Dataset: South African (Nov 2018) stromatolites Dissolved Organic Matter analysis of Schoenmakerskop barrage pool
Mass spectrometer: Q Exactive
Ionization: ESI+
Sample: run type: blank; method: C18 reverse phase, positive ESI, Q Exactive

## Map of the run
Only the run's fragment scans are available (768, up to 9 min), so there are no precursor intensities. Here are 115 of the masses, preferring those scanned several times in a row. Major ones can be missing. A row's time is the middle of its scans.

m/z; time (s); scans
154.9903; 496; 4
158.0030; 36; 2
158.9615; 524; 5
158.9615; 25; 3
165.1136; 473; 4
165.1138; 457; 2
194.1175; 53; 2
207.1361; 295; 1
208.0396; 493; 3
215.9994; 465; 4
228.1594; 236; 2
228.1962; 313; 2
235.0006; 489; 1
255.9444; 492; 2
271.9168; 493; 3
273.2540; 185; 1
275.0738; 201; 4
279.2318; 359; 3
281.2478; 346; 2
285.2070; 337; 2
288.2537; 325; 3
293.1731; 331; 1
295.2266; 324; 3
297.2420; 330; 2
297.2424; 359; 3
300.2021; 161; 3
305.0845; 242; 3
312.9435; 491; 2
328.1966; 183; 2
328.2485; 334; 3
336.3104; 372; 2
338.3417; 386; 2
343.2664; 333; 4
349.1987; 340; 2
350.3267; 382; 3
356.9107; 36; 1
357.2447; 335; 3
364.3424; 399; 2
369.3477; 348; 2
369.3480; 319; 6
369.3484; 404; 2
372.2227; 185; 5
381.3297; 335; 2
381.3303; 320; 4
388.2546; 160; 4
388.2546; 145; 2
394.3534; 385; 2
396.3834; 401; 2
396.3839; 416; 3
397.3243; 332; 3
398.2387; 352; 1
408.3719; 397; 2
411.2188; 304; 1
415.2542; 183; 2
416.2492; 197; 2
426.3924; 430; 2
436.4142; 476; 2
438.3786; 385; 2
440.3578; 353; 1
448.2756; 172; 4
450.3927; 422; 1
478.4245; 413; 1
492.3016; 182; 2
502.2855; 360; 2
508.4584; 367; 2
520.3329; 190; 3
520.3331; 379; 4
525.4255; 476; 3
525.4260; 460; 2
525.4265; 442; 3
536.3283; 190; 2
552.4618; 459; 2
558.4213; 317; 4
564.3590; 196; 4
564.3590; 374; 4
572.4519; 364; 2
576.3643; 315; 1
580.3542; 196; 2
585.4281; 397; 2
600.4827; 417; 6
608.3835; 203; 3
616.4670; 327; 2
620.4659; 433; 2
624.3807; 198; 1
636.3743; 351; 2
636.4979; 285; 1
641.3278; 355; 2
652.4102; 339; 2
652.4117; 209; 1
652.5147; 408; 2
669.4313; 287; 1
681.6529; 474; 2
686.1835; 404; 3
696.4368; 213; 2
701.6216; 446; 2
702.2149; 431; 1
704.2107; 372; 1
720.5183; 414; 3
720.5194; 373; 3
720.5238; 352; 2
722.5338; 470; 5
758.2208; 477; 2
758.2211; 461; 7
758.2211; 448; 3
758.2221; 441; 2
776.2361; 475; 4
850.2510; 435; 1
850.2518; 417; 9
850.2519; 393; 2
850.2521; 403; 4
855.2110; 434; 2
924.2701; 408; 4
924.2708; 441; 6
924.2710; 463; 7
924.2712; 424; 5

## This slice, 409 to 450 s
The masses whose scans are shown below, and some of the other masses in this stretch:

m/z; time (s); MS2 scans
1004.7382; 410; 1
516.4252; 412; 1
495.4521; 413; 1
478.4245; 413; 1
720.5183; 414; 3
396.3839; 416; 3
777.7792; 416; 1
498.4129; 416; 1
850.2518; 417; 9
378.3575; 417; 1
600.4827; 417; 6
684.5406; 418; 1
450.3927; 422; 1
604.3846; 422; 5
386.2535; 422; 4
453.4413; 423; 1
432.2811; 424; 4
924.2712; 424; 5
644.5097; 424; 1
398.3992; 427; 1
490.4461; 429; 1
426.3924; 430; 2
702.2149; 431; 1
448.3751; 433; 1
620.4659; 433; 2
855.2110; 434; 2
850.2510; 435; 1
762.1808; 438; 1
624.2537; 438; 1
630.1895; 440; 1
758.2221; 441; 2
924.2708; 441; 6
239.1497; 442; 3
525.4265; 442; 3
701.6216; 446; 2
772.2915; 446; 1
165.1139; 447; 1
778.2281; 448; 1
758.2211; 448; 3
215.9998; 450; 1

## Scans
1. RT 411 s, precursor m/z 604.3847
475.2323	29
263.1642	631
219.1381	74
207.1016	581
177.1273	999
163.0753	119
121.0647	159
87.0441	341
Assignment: [M+NH4]+ of C34H50O8, probably Cc1cc(CCC(=O)OCCOCCOCCOC(=O)CCc2cc(C)c(O)c(C(C)(C)C)c2)cc(C(C)(C)C)c1O. (p = 0.85). Class: Benzene and substituted derivatives.
Peak assignments:
- m/z 87.0441 C4H7O2+
- m/z 121.0647 C8H9O+
- m/z 163.0753 C10H11O2+
- m/z 177.1273 C12H17O+ (*Cc1cc(C)c(O)c(C(C)(C)C)c1)
- m/z 207.1016 C12H15O3+
- m/z 219.1381 C14H19O2+ (*C(=O)CCc1cc(C)c(O)c(C(C)(C)C)c1)
- m/z 263.1642 C16H23O3+ (*CCOC(=O)CCc1cc(C)c(O)c(C(C)(C)C)c1)
Candidates for C34H50O8 [M+NH4]+, with the chance of each:
- Cc1cc(CCC(=O)OCCOCCOCCOC(=O)CCc2cc(C)c(O)c(C(C)(C)C)c2)cc(C(C)(C)C)c1O, p=85%
- none of these, p=15%

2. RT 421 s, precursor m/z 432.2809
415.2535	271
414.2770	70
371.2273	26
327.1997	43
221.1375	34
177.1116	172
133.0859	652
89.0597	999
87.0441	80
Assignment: [M+NH4]+ of C18H38O10, probably Nonaethylene glycol, OCCOCCOCCOCCOCCOCCOCCOCCOCCO. (p = 0.75). Class: Organooxygen compounds.
Peak assignments:
- m/z 87.0441 C4H7O2+
- m/z 89.0597 C4H9O2+ (*CCOCCO)
- m/z 177.1116 C8H17O4+ (*CCOCCOCCOCCO)
- m/z 327.1997 C14H31O8+ (*OCCOCCOCCOCCOCCOCCOCCO)
- m/z 415.2535 C18H39O10+ (NH3 lost)
Candidates for C18H38O10 [M+NH4]+, with the chance of each:
- Nonaethylene glycol, OCCOCCOCCOCCOCCOCCOCCOCCOCCO, p=75%
- none of these, p=25%

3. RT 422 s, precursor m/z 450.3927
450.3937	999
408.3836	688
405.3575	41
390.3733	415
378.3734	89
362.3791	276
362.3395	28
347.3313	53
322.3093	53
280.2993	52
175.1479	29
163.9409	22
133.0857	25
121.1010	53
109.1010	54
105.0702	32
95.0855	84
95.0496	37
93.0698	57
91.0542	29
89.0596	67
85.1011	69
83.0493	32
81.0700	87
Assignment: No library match. Candidate ion formulas, none certain: C28H52NO3+ 0.48. Losses from the precursor: C2H2O to 408.3836. By mass alone: 121.1010 C9H13+, 109.1010 C8H13+, 95.0855 C7H11+, 95.0496 C6H7O+, 93.0698 C7H9+, 89.0596 C4H9O2+, 85.1011 C6H13+, 81.0700 C6H9+.

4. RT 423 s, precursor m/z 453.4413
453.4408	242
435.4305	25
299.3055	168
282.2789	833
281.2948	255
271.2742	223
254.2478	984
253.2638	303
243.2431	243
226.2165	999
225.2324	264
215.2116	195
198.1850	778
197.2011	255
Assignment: C28H57N2O2+; most likely C28H56N2O2 as [M+H]+. No structure assigned. (p = 0.99).
Peak assignments:
- m/z 197.2011 C12H25N2+
- m/z 198.1850 C12H24NO+
- m/z 215.2116 C12H27N2O+
- m/z 225.2324 C14H29N2+
- m/z 226.2165 C14H28NO+
- m/z 243.2431 C14H31N2O+
- m/z 253.2638 C16H33N2+
- m/z 254.2478 C16H32NO+ (C12H25NO lost)
- m/z 271.2742 C16H35N2O+ (C12H22O lost)
- m/z 281.2948 C18H37N2+ (C10H20O2 lost)
- m/z 282.2789 C18H36NO+ (C10H21NO lost)
- m/z 299.3055 C18H39N2O+ (C10H18O lost)
- m/z 453.4408 precursor
Candidates for C28H56N2O2 [M+H]+, with the chance of each:
- CCCCCCCCCCCCCC(=O)NCCNC(=O)CCCCCCCCCCC (in silico), p=18%
- N-[4-(dodecanoylamino)butyl]dodecanamide, CCCCCCCCCCCC(=O)NCCCCNC(=O)CCCCCCCCCCC, p=3%
- none of these, p=79%

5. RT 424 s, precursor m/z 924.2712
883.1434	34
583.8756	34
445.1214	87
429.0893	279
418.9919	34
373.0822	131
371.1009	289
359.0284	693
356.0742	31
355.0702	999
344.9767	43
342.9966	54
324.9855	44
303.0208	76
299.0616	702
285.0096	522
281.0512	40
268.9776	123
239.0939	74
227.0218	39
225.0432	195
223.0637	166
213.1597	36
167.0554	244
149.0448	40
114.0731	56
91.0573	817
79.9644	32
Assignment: Reads as siloxane background ion. (p = 0.95)

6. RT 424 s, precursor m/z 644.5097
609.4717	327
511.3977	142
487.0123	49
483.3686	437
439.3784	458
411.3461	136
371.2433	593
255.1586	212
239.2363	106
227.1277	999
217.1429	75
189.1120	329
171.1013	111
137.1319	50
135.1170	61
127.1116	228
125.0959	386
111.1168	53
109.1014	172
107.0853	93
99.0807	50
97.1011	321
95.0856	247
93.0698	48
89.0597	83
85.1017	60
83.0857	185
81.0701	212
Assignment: C36H70NO8+; most likely C36H66O8 as [M+NH4]+. No structure assigned. (p = 0.95).
Peak assignments:
- m/z 81.0701 C6H9+
- m/z 83.0857 C6H11+
- m/z 85.1017 C6H13+
- m/z 93.0698 C7H9+
- m/z 95.0856 C7H11+
- m/z 97.1011 C7H13+
- m/z 99.0807 C6H11O+
- m/z 107.0853 C8H11+
- m/z 109.1014 C8H13+
- m/z 111.1168 C8H15+
- m/z 125.0959 C8H13O+
- m/z 127.1116 C8H15O+
- m/z 135.1170 C10H15+
- m/z 137.1319 C10H17+
- m/z 171.1013 C9H15O3+
- m/z 189.1120 C9H17O4+
- m/z 217.1429 C11H21O4+
- m/z 227.1277 C12H19O4+
- m/z 239.2363 C16H31O+
- m/z 255.1586 C14H23O4+
- m/z 371.2433 C20H35O6+
- m/z 411.3461 C25H47O4+
- m/z 439.3784 C27H51O4+
- m/z 483.3686 C28H51O6+ (C8H19NO2 lost)
- m/z 511.3977 C30H55O6+ (C6H15NO2 lost)
- m/z 609.4717 C36H65O7+ (H2O + NH3 lost)

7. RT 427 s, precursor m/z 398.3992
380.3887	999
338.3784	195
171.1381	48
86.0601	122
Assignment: C25H52NO2+; most likely C25H51NO2 as [M+H]+. No structure assigned. (p = 0.79).
Peak assignments:
- m/z 86.0601 C4H8NO+
- m/z 171.1381 C10H19O2+
- m/z 338.3784 C23H48N+ (C2H4O2 lost)
- m/z 380.3887 C25H50NO+ (H2O lost)
Candidates for C25H51NO2 [M+H]+, with the chance of each:
- N-(3-hydroxypropyl)docosanamide, CCCCCCCCCCCCCCCCCCCCCC(=O)NCCCO, p=18%
- N-(2-hydroxypropyl)docosanamide, CCCCCCCCCCCCCCCCCCCCCC(=O)NCC(C)O, p=8%
- none of these, p=74%

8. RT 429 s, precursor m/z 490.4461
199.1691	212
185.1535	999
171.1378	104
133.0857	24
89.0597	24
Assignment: C28H60NO5+ fits the precursor's mass; [M+NH4]+ of C28H56O5. Structure not assigned.
Peak assignments:
- m/z 171.1378 C10H19O2+
- m/z 185.1535 C11H21O2+
- m/z 199.1691 C12H23O2+

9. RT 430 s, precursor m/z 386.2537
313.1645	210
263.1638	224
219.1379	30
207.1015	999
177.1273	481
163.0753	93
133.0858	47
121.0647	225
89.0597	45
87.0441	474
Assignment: [M+NH4]+ of C20H32O6, probably Cc1cc(CCC(=O)OCCOCCOCCO)cc(C(C)(C)C)c1O. (p = 0.80). Class: Benzene and substituted derivatives.
Peak assignments:
- m/z 87.0441 C4H7O2+
- m/z 89.0597 C4H9O2+ (*CCOCCO)
- m/z 121.0647 C8H9O+
- m/z 163.0753 C10H11O2+
- m/z 177.1273 C12H17O+ (*Cc1cc(C)c(O)c(C(C)(C)C)c1)
- m/z 207.1015 C12H15O3+
- m/z 313.1645 C16H25O6+ (*c1cc(CCC(=O)OCCOCCOCCO)cc(C)c1O)
Candidates for C20H32O6 [M+NH4]+, with the chance of each:
- Cc1cc(CCC(=O)OCCOCCOCCO)cc(C(C)(C)C)c1O, p=80%
- none of these, p=20%

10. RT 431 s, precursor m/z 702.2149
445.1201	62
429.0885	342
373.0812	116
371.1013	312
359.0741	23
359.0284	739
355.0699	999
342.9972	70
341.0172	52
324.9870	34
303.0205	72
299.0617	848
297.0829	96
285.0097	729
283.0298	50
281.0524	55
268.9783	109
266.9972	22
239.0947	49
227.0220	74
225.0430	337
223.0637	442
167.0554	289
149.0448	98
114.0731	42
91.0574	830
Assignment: Reads as siloxane background ion. (p = 0.95)

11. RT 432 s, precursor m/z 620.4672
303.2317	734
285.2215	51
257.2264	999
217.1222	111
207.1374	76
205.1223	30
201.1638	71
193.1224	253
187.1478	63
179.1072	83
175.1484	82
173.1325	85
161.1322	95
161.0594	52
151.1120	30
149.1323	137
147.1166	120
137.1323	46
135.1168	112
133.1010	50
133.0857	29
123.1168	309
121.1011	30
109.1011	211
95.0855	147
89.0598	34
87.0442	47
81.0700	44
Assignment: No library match. Candidate ion formulas, none certain: C40H62NO4+ 0.68. Assuming C40H62NO4+: fragment formulas: 303.2317 C20H31O2+, 285.2215 C20H29O+, 257.2264 C19H29+, 217.1222 C14H17O2+, 207.1374 C13H19O2+, 201.1638 C15H21+, 193.1224 C12H17O2+, 187.1478 C14H19+, 179.1072 C11H15O2+, 175.1484 C13H19+, 173.1325 C13H17+, 161.1322 C12H17+, 161.0594 C10H9O2+, 149.1323 C11H17+, 147.1166 C11H15+, 137.1323 C10H17+, 135.1168 C10H15+, 123.1168 C9H15+, 109.1011 C8H13+, 95.0855 C7H11+, 87.0442 C4H7O2+, 81.0700 C6H9+.

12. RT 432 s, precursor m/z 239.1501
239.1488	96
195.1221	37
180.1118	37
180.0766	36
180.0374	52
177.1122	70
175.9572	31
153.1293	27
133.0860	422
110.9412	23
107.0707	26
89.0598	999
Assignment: [M+H]+ of C10H22O6, probably pentaethylene glycol, OCCOCCOCCOCCOCCO. (p = 0.89). Class: Organooxygen compounds.
Peak assignments:
- m/z 89.0598 C4H9O2+ (*CCOCCO)
- m/z 177.1122 C8H17O4+ (*CCOCCOCCOCCO)
- m/z 239.1488 precursor
Candidates for C10H22O6 [M+H]+, with the chance of each:
- pentaethylene glycol, OCCOCCOCCOCCOCCO, p=89%
- none of these, p=11%

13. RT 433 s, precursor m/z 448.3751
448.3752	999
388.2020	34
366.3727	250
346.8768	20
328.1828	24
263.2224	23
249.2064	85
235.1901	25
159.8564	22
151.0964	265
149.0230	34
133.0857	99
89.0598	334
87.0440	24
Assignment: C26H51NNaO3+; most likely C26H51NO3 as [M+Na]+. No structure assigned. Another ion of the same compound would help confirm this. (p = 0.84).
Peak assignments:
- m/z 87.0440 C4H7O2+
- m/z 366.3727 C24H48NO+ (C2H3NaO2 lost)
- m/z 448.3752 precursor

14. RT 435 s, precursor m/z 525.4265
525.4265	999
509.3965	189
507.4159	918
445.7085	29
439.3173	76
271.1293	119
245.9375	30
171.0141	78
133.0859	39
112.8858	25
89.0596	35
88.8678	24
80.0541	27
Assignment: Best formula C30H56N2O5 as [M+H]+; not identified further.
Peak assignments:
- m/z 271.1293 C12H19N2O5+
- m/z 439.3173 C24H43N2O5+ (C6H14 lost)
- m/z 507.4159 C30H55N2O4+ (H2O lost)
- m/z 509.3965 C29H53N2O5+ (CH4 lost)
- m/z 525.4265 precursor

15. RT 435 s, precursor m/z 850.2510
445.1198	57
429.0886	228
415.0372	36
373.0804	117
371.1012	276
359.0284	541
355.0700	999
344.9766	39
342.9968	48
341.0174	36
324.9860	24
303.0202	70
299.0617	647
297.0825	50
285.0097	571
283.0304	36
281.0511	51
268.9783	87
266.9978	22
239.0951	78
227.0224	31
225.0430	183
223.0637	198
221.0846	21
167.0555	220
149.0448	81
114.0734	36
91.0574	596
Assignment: Reads as siloxane background ion. (p = 0.95)

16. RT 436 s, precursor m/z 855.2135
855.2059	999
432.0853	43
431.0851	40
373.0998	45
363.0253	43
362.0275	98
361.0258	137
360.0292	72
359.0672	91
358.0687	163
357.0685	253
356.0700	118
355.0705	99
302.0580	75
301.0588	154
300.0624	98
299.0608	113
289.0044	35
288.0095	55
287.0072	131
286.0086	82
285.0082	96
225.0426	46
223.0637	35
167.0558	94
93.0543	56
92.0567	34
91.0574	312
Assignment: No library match. Formula: undetermined. By mass alone: 93.0543 C3H9O3+.

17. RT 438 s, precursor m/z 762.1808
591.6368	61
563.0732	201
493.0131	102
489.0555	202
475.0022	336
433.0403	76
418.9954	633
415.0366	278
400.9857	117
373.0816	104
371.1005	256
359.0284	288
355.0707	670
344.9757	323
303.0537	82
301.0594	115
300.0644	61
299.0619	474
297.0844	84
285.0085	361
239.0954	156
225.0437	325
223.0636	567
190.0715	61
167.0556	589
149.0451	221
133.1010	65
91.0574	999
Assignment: Reads as siloxane background ion. (p = 0.95)

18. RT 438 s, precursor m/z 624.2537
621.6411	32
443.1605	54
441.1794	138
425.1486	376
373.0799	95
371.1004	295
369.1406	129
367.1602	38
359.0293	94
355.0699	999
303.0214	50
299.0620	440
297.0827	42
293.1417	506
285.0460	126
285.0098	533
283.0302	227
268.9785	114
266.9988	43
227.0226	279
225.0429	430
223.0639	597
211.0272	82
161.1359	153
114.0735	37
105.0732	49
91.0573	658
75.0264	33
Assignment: Reads as siloxane background ion. (p = 0.95)

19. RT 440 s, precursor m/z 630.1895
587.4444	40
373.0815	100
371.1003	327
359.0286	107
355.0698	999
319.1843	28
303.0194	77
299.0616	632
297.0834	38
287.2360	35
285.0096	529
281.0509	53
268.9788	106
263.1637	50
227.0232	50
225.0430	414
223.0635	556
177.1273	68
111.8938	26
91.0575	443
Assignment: Reads as siloxane background ion. (p = 0.95)

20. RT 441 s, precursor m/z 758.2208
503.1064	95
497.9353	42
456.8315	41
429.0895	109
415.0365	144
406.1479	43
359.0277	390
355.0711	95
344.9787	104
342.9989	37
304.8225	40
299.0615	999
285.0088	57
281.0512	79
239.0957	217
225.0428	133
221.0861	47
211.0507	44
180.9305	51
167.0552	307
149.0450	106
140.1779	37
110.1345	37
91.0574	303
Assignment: Reads as siloxane background ion. (p = 0.95)

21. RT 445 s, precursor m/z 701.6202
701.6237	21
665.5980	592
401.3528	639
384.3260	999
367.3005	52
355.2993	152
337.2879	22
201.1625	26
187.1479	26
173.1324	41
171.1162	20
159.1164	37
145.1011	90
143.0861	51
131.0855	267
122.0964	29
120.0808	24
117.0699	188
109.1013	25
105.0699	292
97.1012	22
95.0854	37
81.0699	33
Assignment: Tentatively CCCCCCC(O)CCCCCCCCCCC(=O)NCc1cccc(CNC(=O)CCCCCCCCCCC(O)CCCCCC)c1 or a related isomer (C44H80N2O4, [M+H]+). (p = 0.53).
Peak assignments:
- m/z 105.0699 C8H9+
- m/z 117.0699 C9H9+
- m/z 131.0855 C10H11+
- m/z 143.0861 C11H11+
- m/z 145.1011 C11H13+
- m/z 173.1324 C13H17+
- m/z 355.2993 C25H39O+
- m/z 367.3005 C26H39O+
- m/z 384.3260 C26H42NO+
- m/z 401.3528 C26H45N2O+
- m/z 665.5980 C44H77N2O2+ (2 H2O lost)
- m/z 701.6237 precursor

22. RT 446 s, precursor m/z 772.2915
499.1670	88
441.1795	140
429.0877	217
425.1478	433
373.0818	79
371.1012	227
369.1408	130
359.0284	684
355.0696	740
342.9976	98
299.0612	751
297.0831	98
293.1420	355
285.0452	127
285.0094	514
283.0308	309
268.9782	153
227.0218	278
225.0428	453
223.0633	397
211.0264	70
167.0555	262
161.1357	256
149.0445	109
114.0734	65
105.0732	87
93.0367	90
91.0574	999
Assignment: Reads as siloxane background ion. (p = 0.95)

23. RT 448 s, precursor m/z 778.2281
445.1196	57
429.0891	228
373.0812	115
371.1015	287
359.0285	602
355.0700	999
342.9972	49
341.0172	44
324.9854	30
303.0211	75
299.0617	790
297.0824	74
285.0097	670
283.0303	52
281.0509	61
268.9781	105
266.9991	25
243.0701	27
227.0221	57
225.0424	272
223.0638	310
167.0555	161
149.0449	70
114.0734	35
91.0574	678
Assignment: Reads as siloxane background ion. (p = 0.95)

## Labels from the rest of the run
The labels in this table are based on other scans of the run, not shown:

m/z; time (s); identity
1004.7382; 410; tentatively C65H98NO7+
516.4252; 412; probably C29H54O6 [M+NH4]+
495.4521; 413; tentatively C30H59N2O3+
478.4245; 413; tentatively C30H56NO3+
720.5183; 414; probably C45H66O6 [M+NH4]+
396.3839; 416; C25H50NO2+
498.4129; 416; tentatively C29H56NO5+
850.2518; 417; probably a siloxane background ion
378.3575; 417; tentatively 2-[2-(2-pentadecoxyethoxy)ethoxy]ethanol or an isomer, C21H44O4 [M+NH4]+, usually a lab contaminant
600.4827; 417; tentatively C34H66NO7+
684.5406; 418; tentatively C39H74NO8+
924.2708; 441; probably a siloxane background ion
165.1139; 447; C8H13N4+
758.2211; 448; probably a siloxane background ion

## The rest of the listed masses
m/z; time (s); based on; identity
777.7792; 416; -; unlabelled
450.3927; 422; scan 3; unlabelled
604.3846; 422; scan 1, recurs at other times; likely Cc1cc(CCC(=O)OCCOCCOCCOC(=O)CCc2cc(C)c(O)c(C(C)(C)C)c2)cc(C(C)(C)C)c1O, C34H50O8 [M+NH4]+, usually a lab contaminant (perhaps background, or a peak's tail)
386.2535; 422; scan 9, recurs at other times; likely Cc1cc(CCC(=O)OCCOCCOCCO)cc(C(C)(C)C)c1O, C20H32O6 [M+NH4]+, usually a lab contaminant (perhaps background, or a peak's tail)
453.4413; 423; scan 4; probably C28H56N2O2 [M+H]+
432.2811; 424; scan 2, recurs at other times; likely Nonaethylene glycol, C18H38O10 [M+NH4]+, usually a lab contaminant (perhaps background, or a peak's tail)
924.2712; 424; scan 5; probably a siloxane background ion
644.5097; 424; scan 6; probably C36H66O8 [M+NH4]+
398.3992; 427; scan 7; probably C25H51NO2 [M+H]+
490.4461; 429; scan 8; probably C28H56O5 [M+NH4]+
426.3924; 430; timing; probably [M+H]+ of the molecule that gives 448.3751 (C26H51NO3)
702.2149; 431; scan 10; probably a siloxane background ion
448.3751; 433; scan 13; probably C26H51NO3 [M+Na]+
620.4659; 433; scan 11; unlabelled
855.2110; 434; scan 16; unlabelled
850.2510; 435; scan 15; probably a siloxane background ion
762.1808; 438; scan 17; probably a siloxane background ion
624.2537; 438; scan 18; probably a siloxane background ion
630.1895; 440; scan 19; probably a siloxane background ion
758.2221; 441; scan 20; probably a siloxane background ion
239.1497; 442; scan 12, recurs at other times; likely pentaethylene glycol, C10H22O6 [M+H]+, usually a lab contaminant (perhaps background, or a peak's tail)
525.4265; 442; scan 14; probably C30H56N2O5 [M+H]+
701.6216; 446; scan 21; tentatively CCCCCCC(O)CCCCCCCCCCC(=O)NCc1cccc(CNC(=O)CCCCCCCCCCC(O)CCCCCC)c1 or an isomer, C44H80N2O4 [M+H]+, usually a lab contaminant
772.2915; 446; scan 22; probably a siloxane background ion
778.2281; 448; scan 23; probably a siloxane background ion
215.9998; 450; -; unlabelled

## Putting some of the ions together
- At 433 s, 2 masses probably come from one molecule, C26H51NO3: 448.3751 [M+Na]+ and 426.3924 [M+H]+.